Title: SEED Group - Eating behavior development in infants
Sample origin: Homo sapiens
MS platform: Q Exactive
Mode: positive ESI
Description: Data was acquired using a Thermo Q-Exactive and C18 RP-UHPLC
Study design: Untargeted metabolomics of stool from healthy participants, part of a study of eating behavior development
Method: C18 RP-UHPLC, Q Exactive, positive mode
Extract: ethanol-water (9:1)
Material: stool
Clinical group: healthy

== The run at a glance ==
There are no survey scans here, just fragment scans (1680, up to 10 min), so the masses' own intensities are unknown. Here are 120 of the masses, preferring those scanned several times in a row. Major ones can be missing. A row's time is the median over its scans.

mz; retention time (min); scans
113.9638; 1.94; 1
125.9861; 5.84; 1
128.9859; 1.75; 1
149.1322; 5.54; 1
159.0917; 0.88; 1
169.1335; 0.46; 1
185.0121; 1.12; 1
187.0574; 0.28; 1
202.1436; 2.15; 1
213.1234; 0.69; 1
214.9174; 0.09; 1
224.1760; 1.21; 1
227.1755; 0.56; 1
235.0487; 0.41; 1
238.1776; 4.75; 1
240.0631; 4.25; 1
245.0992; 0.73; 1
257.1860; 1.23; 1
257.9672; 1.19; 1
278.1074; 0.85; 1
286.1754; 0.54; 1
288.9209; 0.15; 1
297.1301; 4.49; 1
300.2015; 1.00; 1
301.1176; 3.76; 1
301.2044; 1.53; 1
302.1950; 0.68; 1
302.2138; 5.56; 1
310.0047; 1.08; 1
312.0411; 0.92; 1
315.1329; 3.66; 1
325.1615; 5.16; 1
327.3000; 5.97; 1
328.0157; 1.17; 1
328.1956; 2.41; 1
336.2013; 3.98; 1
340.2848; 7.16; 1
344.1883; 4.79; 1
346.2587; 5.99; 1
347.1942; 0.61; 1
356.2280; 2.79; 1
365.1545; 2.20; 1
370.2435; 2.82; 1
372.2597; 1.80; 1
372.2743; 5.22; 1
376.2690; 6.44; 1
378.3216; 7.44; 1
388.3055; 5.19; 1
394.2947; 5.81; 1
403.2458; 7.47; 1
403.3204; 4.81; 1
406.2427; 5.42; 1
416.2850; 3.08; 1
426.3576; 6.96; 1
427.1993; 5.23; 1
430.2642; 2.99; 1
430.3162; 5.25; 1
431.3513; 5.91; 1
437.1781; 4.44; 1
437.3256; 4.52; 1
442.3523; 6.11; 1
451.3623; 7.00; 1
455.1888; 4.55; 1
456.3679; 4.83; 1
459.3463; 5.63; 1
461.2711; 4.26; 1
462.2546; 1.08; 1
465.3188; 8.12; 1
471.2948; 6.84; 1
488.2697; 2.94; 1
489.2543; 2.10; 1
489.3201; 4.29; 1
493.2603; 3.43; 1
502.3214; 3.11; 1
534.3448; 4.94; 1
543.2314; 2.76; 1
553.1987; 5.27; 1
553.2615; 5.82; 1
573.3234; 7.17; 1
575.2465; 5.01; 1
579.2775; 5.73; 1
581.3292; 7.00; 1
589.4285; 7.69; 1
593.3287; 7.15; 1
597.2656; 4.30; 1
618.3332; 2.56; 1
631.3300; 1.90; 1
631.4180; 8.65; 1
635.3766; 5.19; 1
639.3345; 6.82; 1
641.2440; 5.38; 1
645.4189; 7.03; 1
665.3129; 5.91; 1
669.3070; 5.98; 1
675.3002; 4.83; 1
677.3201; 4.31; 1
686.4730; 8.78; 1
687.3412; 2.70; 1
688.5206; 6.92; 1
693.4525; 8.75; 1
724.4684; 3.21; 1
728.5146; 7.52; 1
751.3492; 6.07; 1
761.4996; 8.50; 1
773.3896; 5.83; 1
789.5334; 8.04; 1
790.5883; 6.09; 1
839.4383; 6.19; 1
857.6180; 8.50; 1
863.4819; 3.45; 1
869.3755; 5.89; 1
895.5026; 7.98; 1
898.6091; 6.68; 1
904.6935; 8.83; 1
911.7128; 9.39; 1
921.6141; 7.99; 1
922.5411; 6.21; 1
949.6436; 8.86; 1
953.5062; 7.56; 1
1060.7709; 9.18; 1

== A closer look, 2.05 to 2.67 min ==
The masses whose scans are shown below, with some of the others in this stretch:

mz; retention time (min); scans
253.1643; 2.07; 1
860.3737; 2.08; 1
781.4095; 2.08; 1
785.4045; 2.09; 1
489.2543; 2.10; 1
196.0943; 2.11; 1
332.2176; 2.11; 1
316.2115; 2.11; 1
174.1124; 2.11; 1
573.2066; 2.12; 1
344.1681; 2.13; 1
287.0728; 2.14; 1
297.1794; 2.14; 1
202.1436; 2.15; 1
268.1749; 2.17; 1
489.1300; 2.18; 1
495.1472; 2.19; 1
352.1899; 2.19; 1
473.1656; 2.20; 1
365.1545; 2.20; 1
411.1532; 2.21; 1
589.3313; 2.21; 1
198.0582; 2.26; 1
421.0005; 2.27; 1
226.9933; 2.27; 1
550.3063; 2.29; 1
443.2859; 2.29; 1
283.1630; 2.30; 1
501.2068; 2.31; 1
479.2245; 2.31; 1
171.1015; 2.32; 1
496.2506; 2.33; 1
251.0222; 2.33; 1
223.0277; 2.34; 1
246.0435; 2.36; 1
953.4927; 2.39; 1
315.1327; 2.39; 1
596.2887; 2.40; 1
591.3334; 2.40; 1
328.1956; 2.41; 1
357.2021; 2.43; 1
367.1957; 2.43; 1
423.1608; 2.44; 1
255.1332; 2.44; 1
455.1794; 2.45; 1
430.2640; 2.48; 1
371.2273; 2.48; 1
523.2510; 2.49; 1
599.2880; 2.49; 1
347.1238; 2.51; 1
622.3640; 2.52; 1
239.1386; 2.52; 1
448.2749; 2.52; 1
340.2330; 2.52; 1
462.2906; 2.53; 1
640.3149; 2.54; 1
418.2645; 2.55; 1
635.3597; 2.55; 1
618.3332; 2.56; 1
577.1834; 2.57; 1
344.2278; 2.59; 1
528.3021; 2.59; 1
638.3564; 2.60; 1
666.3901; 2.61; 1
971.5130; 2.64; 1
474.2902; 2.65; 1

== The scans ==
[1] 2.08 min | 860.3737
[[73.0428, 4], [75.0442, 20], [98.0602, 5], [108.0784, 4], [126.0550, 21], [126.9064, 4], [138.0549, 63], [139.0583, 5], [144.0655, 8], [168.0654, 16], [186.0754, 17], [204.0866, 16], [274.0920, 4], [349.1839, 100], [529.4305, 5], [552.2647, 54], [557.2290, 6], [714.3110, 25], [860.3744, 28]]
By mass alone: 144.0655 C6H10NO3+, 138.0549 C7H8NO2+, 126.0550 C6H8NO2+, 75.0442 C3H7O2+.

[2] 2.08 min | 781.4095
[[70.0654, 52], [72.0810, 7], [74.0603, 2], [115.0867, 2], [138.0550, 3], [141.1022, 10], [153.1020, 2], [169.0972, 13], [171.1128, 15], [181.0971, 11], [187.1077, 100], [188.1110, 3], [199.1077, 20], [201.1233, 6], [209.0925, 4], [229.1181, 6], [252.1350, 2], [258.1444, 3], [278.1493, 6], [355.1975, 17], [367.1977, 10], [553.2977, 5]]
Best ion formula, uncertain: C35H57N8O12+. (p = 0.51).
Peak assignments:
- 70.0654 = C4H8N+
- 72.0810 = C4H10N+
- 141.1022 = C7H13N2O+
- 169.0972 = C8H13N2O2+
- 171.1128 = C8H15N2O2+
- 181.0971 = C9H13N2O2+
- 187.1077 = C8H15N2O3+
- 199.1077 = C9H15N2O3+
- 201.1233 = C9H17N2O3+
- 229.1181 = C10H17N2O4+
- 278.1493 = C14H20N3O3+

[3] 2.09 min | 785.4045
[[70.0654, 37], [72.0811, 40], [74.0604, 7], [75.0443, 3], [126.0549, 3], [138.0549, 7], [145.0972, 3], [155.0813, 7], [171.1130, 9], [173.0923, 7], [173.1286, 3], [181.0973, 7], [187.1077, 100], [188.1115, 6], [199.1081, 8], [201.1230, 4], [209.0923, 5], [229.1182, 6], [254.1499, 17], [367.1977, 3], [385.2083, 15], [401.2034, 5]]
By mass alone: 171.1130 C8H15N2O2+, 138.0549 C7H8NO2+, 74.0604 C3H8NO+, 72.0811 C4H10N+, 70.0654 C4H8N+. Often a marker: 70.0654 (proline immonium); isomers are possible.

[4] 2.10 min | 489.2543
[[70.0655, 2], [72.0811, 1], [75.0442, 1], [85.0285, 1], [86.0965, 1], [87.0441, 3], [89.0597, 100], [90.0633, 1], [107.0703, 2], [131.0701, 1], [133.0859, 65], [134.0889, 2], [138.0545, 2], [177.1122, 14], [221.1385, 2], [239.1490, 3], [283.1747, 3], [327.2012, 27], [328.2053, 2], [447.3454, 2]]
C20H41O13+; most likely C20H40O13 as [M+H]+. No structure assigned. (p = 0.80).
Peak assignments:
- 89.0597 = C4H9O2+
- 177.1122 = C8H17O4+
- 327.2012 = C14H31O8+
Structure candidates for C20H40O13 [M+H]+, most likely first:
- OCCOCCOCCOCCOCCOCCOCCOC1OC(CO)C(O)C(O)C1O (in silico), p=0.19
- none of these, p=0.81

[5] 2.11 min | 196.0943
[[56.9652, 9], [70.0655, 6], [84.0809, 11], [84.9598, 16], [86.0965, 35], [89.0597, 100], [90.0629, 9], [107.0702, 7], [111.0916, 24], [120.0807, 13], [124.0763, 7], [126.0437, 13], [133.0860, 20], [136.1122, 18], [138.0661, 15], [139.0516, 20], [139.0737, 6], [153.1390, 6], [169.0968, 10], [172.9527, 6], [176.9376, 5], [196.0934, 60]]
[M+Na]+ of C8H15NO3; a weak lead is N-acetyl-l-leucine, CC(=O)NC(CC(C)C)C(=O)O or something close to it. This ion alone may not settle the call. (p = 0.59).
Peak assignments:
- 70.0655 = C4H8N+
- 84.0809 = C5H10N+
- 86.0965 = C5H12N+
- 89.0597 = C4H9O2+
- 107.0702 = C4H11O3+
- 120.0807 = C8H10N+
- 124.0763 = C7H10NO+
- 139.0737 = C6H12NaO2+
- 196.0934 = C8H15NNaO3+ precursor

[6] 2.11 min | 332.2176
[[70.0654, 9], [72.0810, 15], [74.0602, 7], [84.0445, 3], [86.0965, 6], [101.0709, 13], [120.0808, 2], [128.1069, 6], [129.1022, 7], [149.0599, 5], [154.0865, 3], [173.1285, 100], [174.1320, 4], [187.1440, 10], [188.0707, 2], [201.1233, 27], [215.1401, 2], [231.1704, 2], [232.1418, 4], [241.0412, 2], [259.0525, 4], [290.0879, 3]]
C15H30N3O5+; most likely C15H29N3O5 as [M+H]+. No structure assigned. (p = 0.97).
Peak assignments:
- 70.0654 = C4H8N+
- 72.0810 = C4H10N+
- 74.0602 = C3H8NO+
- 86.0965 = C5H12N+
- 101.0709 = C4H9N2O+
- 128.1069 = C7H14NO+
- 129.1022 = C6H13N2O+
- 149.0599 = C9H9O2+
- 173.1285 = C8H17N2O2+
- 187.1440 = C9H19N2O2+
- 201.1233 = C9H17N2O3+
Structure candidates for C15H29N3O5 [M+H]+, most likely first:
- Thr-Val-Leu, CC(C)CC(NC(=O)C(NC(=O)C(N)C(C)O)C(C)C)C(=O)O, p=0.20
- Thr-Val-Ile, CCC(C)C(NC(=O)C(NC(=O)C(N)C(C)O)C(C)C)C(=O)O, p=0.14
- none of these, p=0.66

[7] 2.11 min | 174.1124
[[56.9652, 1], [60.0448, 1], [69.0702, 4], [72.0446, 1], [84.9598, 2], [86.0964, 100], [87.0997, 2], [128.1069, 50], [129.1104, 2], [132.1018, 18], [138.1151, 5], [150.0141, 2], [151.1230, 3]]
Appears at about the same time as scan 5, and the two masses fit one molecule, C8H15NO3, as [M+Na]+ there and [M+H]+ here. [M+H]+ of C8H15NO3; a weak lead is N-acetyl-l-leucine, CC(=O)NC(CC(C)C)C(=O)O or something close to it. (p = 0.63). Class: Carboxylic acids and derivatives.
Peak assignments:
- 86.0964 = C5H12N+
- 128.1069 = C7H14NO+
- 132.1018 = C6H14NO2+

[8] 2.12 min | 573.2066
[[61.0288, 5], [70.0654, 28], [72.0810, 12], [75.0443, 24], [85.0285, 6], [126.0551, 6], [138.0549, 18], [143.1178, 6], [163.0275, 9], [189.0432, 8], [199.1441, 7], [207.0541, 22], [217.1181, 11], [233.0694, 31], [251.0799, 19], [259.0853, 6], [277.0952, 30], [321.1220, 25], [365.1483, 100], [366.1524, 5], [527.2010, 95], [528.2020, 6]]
Losses from the precursor: CH2O2 to 527.2010. By mass alone: 143.1178 C7H15N2O+, 138.0549 C7H8NO2+, 126.0551 C6H8NO2+, 85.0285 C4H5O2+, 75.0443 C3H7O2+, 72.0810 C4H10N+, 70.0654 C4H8N+, 61.0288 C2H5O2+. Often a marker: 70.0654 (proline immonium); isomers are possible.

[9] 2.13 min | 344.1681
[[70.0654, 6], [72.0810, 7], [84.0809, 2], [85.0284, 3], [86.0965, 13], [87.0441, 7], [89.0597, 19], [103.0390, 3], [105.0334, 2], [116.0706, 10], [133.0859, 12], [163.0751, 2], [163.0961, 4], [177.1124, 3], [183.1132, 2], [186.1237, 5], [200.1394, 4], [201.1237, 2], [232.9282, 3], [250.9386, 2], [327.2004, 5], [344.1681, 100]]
By mass alone: 116.0706 C5H10NO2+, 103.0390 C4H7O3+, 89.0597 C4H9O2+, 87.0441 C4H7O2+, 86.0965 C5H12N+, 85.0284 C4H5O2+, 84.0809 C5H10N+, 72.0810 C4H10N+, 70.0654 C4H8N+. Often a marker: 89.0597 (polyethylene glycol unit), 86.0965 (leucine or isoleucine immonium), 70.0654 (proline immonium); isomers are possible.

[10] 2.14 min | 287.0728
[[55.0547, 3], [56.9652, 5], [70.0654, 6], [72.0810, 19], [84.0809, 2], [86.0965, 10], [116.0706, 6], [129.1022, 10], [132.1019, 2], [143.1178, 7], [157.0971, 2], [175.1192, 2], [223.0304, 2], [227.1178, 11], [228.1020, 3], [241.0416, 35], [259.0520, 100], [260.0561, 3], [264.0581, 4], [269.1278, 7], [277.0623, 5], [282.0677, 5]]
Reads as metal adduct ion. (p = 0.57)

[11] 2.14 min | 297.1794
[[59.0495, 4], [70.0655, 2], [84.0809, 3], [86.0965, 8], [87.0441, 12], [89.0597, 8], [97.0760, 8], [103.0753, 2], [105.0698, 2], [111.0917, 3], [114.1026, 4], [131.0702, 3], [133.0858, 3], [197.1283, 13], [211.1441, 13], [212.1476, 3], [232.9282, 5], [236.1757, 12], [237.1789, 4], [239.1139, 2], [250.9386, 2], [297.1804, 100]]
Best ion formula, uncertain: C15H25N2O4+. This scan alone may not settle the call. (p = 0.82).
Peak assignments:
- 59.0495 = C3H7O+
- 70.0655 = C4H8N+
- 84.0809 = C5H10N+
- 86.0965 = C5H12N+
- 87.0441 = C4H7O2+
- 97.0760 = C5H9N2+
- 103.0753 = C5H11O2+
- 105.0698 = C8H9+
- 111.0917 = C6H11N2+
- 131.0702 = C6H11O3+
- 197.1283 = C10H17N2O2+
- 211.1441 = C11H19N2O2+
- 297.1804 = C15H25N2O4+ precursor

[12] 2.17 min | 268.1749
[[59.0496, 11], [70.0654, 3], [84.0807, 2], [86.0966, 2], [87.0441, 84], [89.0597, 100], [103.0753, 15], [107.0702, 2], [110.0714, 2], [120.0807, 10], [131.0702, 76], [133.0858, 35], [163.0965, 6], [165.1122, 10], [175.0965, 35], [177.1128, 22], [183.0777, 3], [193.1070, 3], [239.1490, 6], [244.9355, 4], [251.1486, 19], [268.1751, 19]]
C11H26NO6+; most likely C11H22O6 as [M+NH4]+. No structure assigned. (p = 0.94).
Peak assignments:
- 59.0496 = C3H7O+
- 87.0441 = C4H7O2+
- 89.0597 = C4H9O2+
- 103.0753 = C5H11O2+
- 131.0702 = C6H11O3+
- 163.0965 = C7H15O4+
- 165.1122 = C7H17O4+
- 175.0965 = C8H15O4+
- 177.1128 = C8H17O4+
- 239.1490 = C10H23O6+
- 251.1486 = C11H23O6+
- 268.1751 = C11H26NO6+ precursor
Structure candidates for C11H22O6 [M+NH4]+, most likely first:
- COCCOCCOCCOCCOCC=O, p=0.22
- methyl 3-[2-[2-(2-methoxyethoxy)ethoxy]ethoxy]propanoate, COCCOCCOCCOCCC(=O)OC, p=0.14
- none of these, p=0.64

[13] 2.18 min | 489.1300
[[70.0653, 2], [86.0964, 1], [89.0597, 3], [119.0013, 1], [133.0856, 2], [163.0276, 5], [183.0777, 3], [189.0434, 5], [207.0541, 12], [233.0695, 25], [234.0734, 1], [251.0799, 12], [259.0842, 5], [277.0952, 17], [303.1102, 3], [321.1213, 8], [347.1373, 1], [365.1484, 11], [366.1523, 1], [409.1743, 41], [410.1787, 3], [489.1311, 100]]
Losses from the precursor: SO3 to 409.1743. By mass alone: 89.0597 C4H9O2+.

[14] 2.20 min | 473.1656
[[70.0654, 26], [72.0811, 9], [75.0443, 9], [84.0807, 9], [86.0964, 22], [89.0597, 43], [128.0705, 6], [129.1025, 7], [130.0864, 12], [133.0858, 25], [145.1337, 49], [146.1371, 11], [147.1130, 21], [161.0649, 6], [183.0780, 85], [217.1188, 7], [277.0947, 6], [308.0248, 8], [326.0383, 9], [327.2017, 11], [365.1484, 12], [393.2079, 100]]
Losses from the precursor: SO3 to 393.2079. By mass alone: 147.1130 C6H15N2O2+, 145.1337 C7H17N2O+, 130.0864 C6H12NO2+, 129.1025 C6H13N2O+, 128.0705 C6H10NO2+, 89.0597 C4H9O2+, 86.0964 C5H12N+, 84.0807 C5H10N+, 75.0443 C3H7O2+, 72.0811 C4H10N+, 70.0654 C4H8N+. Often a marker: 89.0597 (polyethylene glycol unit), 86.0964 (leucine or isoleucine immonium), 70.0654 (proline immonium); isomers are possible.

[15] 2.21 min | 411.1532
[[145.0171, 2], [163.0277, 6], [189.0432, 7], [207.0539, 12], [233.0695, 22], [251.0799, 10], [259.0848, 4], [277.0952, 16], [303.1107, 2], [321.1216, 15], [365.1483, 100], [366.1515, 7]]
Ranked ion formulas (unconfirmed): C14H27N4O8S+, score 0.10. Losses from the precursor: CH2O2 to 365.1483.

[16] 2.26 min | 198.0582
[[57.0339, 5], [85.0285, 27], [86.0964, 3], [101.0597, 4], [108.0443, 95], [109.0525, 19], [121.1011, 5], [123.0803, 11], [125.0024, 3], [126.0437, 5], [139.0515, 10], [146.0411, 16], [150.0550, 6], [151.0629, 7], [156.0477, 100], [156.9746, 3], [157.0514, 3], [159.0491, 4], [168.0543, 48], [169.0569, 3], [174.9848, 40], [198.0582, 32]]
Best ion formula, uncertain: C9H12NO2S+. (p = 0.89).
Peak assignments:
- 57.0339 = C3H5O+
- 85.0285 = C4H5O2+
- 108.0443 = C6H6NO+
- 109.0525 = C6H7NO+•
- 123.0803 = C8H11O+
- 150.0550 = C8H8NO2+
- 156.0477 = C7H10NOS+
- 198.0582 = C9H12NO2S+ precursor

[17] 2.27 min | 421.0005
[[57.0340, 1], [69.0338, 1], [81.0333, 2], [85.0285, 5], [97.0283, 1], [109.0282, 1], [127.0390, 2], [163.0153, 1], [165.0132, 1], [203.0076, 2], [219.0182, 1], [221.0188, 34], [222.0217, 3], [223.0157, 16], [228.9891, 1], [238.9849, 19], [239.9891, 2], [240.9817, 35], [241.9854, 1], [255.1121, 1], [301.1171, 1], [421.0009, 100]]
By mass alone: 127.0390 C6H7O3+, 85.0285 C4H5O2+.

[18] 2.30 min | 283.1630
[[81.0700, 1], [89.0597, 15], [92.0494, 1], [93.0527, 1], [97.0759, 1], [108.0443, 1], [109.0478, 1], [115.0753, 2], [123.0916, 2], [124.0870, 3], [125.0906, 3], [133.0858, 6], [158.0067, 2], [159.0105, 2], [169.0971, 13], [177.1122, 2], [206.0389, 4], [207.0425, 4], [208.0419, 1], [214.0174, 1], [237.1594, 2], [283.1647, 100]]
By mass alone: 124.0870 C6H10N3+, 115.0753 C6H11O2+, 97.0759 C5H9N2+, 89.0597 C4H9O2+. Often a marker: 89.0597 (polyethylene glycol unit); isomers are possible.

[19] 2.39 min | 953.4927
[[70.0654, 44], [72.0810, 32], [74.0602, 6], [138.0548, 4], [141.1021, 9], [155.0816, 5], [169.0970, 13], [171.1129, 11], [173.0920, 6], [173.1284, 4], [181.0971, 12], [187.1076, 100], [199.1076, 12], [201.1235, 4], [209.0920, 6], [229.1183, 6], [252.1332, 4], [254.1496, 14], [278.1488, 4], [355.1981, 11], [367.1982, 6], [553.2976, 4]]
By mass alone: 173.0920 C7H13N2O3+, 171.1129 C8H15N2O2+, 74.0602 C3H8NO+, 72.0810 C4H10N+, 70.0654 C4H8N+. Often a marker: 70.0654 (proline immonium); isomers are possible.

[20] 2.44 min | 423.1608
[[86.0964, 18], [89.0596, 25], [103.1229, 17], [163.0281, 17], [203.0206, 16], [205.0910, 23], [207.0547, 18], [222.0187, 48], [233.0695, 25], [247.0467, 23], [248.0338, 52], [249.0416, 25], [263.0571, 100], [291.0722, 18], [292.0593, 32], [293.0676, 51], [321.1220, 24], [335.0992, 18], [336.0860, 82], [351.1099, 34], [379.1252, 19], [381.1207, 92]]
By mass alone: 103.1229 C5H15N2+, 89.0596 C4H9O2+, 86.0964 C5H12N+. Often a marker: 89.0596 (polyethylene glycol unit), 86.0964 (leucine or isoleucine immonium); isomers are possible.

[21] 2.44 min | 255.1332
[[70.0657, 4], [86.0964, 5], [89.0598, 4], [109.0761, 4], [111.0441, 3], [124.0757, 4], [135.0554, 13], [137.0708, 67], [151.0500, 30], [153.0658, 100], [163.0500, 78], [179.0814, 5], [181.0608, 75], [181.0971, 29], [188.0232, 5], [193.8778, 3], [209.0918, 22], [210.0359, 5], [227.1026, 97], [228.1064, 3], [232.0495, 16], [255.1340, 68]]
Best ion formula, uncertain: C12H19N2O4+. (p = 0.59).
Peak assignments:
- 86.0964 = C5H12N+
- 109.0761 = C6H9N2+
- 124.0757 = C7H10NO+
- 135.0554 = C7H7N2O+
- 137.0708 = C7H9N2O+
- 151.0500 = C7H7N2O2+
- 153.0658 = C7H9N2O2+
- 179.0814 = C9H11N2O2+
- 181.0608 = C8H9N2O3+
- 181.0971 = C9H13N2O2+
- 209.0918 = C10H13N2O3+
- 227.1026 = C10H15N2O4+
- 255.1340 = C12H19N2O4+ precursor
Structure candidates for C12H18N2O4 [M+H]+, most likely first:
- diethyl 2-propyl-1H-imidazole-4,5-dicarboxylate, CCCc1nc(C(=O)OCC)c(C(=O)OCC)[nH]1, p=0.38
- diethyl 2,5-diaminocyclohexa-1,4-diene-1,4-dicarboxylate, CCOC(=O)C1=C(N)CC(C(=O)OCC)=C(N)C1, p=0.08
- none of these, p=0.54

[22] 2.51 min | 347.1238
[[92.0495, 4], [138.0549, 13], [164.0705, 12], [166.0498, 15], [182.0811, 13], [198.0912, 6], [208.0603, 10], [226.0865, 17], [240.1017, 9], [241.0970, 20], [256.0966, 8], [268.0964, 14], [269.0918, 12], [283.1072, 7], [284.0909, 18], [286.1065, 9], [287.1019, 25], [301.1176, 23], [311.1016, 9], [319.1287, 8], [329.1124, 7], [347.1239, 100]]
C17H19N2O6+; most likely C17H18N2O6 as [M+H]+. No structure assigned. (p = 0.81).
Peak assignments:
- 92.0495 = C6H6N+
- 138.0549 = C7H8NO2+
- 164.0705 = C9H10NO2+
- 166.0498 = C8H8NO3+
- 182.0811 = C9H12NO3+
- 198.0912 = C13H12NO+
- 208.0603 = C10H10NO4+
- 226.0865 = C14H12NO2+
- 240.1017 = C15H14NO2+
- 241.0970 = C14H13N2O2+
- 256.0966 = C15H14NO3+
- 268.0964 = C16H14NO3+
- 269.0918 = C15H13N2O3+
- 283.1072 = C16H15N2O3+
- 284.0909 = C16H14NO4+
- 286.1065 = C16H16NO4+
- 287.1019 = C15H15N2O4+
- 301.1176 = C16H17N2O4+
- 311.1016 = C17H15N2O4+
- 319.1287 = C16H19N2O5+
- 329.1124 = C17H17N2O5+
- 347.1239 = C17H19N2O6+ precursor

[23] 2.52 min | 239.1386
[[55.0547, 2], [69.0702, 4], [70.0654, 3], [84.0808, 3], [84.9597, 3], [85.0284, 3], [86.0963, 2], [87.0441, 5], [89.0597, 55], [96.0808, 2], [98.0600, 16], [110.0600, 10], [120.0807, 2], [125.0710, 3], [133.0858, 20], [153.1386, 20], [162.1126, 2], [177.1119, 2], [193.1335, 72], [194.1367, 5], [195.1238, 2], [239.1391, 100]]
The ion is C12H19N2O3+. (p = 0.99). Class: Carboxylic acids and derivatives.
Peak assignments:
- 69.0702 = C5H9+
- 70.0654 = C4H8N+
- 84.0808 = C5H10N+
- 85.0284 = C4H5O2+
- 87.0441 = C4H7O2+
- 98.0600 = C5H8NO+
- 110.0600 = C6H8NO+
- 125.0710 = C6H9N2O+
- 153.1386 = C9H17N2+
- 193.1335 = C11H17N2O+
- 239.1391 = C12H19N2O3+ precursor

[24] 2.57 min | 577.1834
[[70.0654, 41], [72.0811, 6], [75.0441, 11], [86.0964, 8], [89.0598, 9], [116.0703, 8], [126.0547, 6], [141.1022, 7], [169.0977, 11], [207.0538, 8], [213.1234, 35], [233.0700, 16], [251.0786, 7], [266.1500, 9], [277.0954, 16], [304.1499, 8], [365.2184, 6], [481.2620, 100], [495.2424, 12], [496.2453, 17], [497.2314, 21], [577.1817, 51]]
By mass alone: 141.1022 C7H13N2O+, 116.0703 C5H10NO2+, 89.0598 C4H9O2+, 86.0964 C5H12N+, 75.0441 C3H7O2+, 72.0811 C4H10N+, 70.0654 C4H8N+. Often a marker: 70.0654 (proline immonium); isomers are possible.

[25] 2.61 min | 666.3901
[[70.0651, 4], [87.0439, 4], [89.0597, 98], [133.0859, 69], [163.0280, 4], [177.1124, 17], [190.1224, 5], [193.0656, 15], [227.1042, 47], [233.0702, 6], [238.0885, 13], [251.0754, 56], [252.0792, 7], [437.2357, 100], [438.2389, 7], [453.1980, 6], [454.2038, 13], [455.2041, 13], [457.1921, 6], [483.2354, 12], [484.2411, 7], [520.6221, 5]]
By mass alone: 89.0597 C4H9O2+. Often a marker: 89.0597 (polyethylene glycol unit); isomers are possible.

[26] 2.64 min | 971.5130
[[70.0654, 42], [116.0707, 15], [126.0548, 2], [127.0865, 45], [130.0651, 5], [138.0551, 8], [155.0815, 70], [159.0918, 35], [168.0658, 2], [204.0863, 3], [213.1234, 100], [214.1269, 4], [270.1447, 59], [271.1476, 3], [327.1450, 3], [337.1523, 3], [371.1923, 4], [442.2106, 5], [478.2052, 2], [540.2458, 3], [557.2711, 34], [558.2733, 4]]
By mass alone: 159.0918 C10H11N2+, 155.0815 C7H11N2O2+, 138.0551 C7H8NO2+, 130.0651 C9H8N+, 127.0865 C6H11N2O+, 116.0707 C5H10NO2+, 70.0654 C4H8N+. Often a marker: 159.0918 (tryptophan immonium), 70.0654 (proline immonium); isomers are possible.

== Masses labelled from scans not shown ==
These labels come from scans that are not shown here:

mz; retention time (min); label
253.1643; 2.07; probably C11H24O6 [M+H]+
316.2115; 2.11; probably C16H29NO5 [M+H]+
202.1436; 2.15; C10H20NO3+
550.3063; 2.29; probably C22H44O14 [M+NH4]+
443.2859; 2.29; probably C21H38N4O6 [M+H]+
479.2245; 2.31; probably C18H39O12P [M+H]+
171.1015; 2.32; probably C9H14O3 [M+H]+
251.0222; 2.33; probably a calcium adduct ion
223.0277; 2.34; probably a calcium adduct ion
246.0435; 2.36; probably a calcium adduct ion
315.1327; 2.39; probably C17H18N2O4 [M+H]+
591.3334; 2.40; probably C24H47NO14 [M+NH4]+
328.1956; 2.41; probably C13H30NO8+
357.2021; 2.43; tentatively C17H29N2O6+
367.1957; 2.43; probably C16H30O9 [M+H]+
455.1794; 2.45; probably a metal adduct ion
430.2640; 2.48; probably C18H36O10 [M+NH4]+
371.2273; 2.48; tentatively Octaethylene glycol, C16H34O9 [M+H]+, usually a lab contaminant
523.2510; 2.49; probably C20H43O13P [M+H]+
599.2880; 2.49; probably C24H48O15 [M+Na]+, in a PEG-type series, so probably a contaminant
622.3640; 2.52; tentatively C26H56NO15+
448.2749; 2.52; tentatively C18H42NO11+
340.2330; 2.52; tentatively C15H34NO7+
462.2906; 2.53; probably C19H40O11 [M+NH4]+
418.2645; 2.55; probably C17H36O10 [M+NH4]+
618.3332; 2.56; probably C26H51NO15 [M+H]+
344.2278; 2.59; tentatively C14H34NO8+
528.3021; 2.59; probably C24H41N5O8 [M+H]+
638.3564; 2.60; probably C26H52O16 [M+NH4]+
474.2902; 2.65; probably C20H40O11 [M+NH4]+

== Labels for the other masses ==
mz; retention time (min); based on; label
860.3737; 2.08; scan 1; unknown
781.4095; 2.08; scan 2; tentatively C35H57N8O12+
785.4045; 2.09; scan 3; unknown
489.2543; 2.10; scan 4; probably C20H40O13 [M+H]+
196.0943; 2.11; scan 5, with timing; probably [M+Na]+ of the molecule that gives 174.1124 (tentatively N-acetyl-l-leucine or an isomer)
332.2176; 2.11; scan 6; probably C15H29N3O5 [M+H]+
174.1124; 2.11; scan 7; tentatively N-acetyl-l-leucine or an isomer, C8H15NO3 [M+H]+
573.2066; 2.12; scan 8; unknown
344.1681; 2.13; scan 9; unknown
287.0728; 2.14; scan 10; probably a metal adduct ion
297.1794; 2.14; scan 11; tentatively C15H25N2O4+
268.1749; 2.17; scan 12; probably C11H22O6 [M+NH4]+
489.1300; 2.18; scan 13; unknown
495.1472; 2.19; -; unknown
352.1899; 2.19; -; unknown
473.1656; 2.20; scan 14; unknown
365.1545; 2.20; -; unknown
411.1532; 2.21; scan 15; unknown
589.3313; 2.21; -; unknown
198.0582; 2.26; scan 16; tentatively C9H12NO2S+
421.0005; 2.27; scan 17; unknown
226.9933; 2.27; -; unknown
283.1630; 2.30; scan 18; unknown
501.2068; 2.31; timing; probably [M+Na]+ of the molecule that gives 479.2245 (C18H39O12P)
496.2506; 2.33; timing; probably [M+NH4]+ of the molecule that gives 479.2245 (C18H39O12P)
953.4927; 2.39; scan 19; unknown
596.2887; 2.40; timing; probably [M+Na]+ of the molecule that gives 591.3334 (C24H47NO14)
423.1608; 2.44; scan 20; unknown
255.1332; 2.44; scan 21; tentatively C12H19N2O4+
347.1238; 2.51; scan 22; probably C17H18N2O6 [M+H]+
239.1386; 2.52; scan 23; C12H19N2O3+
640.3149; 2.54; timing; probably [M+Na]+ of the molecule that gives 618.3332 (C26H51NO15)
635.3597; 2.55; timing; probably [M+NH4]+ of the molecule that gives 618.3332 (C26H51NO15)
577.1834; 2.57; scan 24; unknown
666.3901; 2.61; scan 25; unknown
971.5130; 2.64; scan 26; unknown

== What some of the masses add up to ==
- At 2.11 min, 2 masses probably come from one molecule, tentatively N-acetyl-l-leucine or an isomer (C8H15NO3): 174.1124 [M+H]+ and 196.0943 [M+Na]+.
- At 2.31 min, 3 masses probably come from one molecule, C18H39O12P: 479.2245 [M+H]+, 501.2068 [M+Na]+ and 496.2506 [M+NH4]+.
- At 2.40 min, 2 masses probably come from one molecule, C24H47NO14: 591.3334 [M+NH4]+ and 596.2887 [M+Na]+.
- At 2.56 min, 3 masses probably come from one molecule, C26H51NO15: 618.3332 [M+H]+, 640.3149 [M+Na]+ and 635.3597 [M+NH4]+.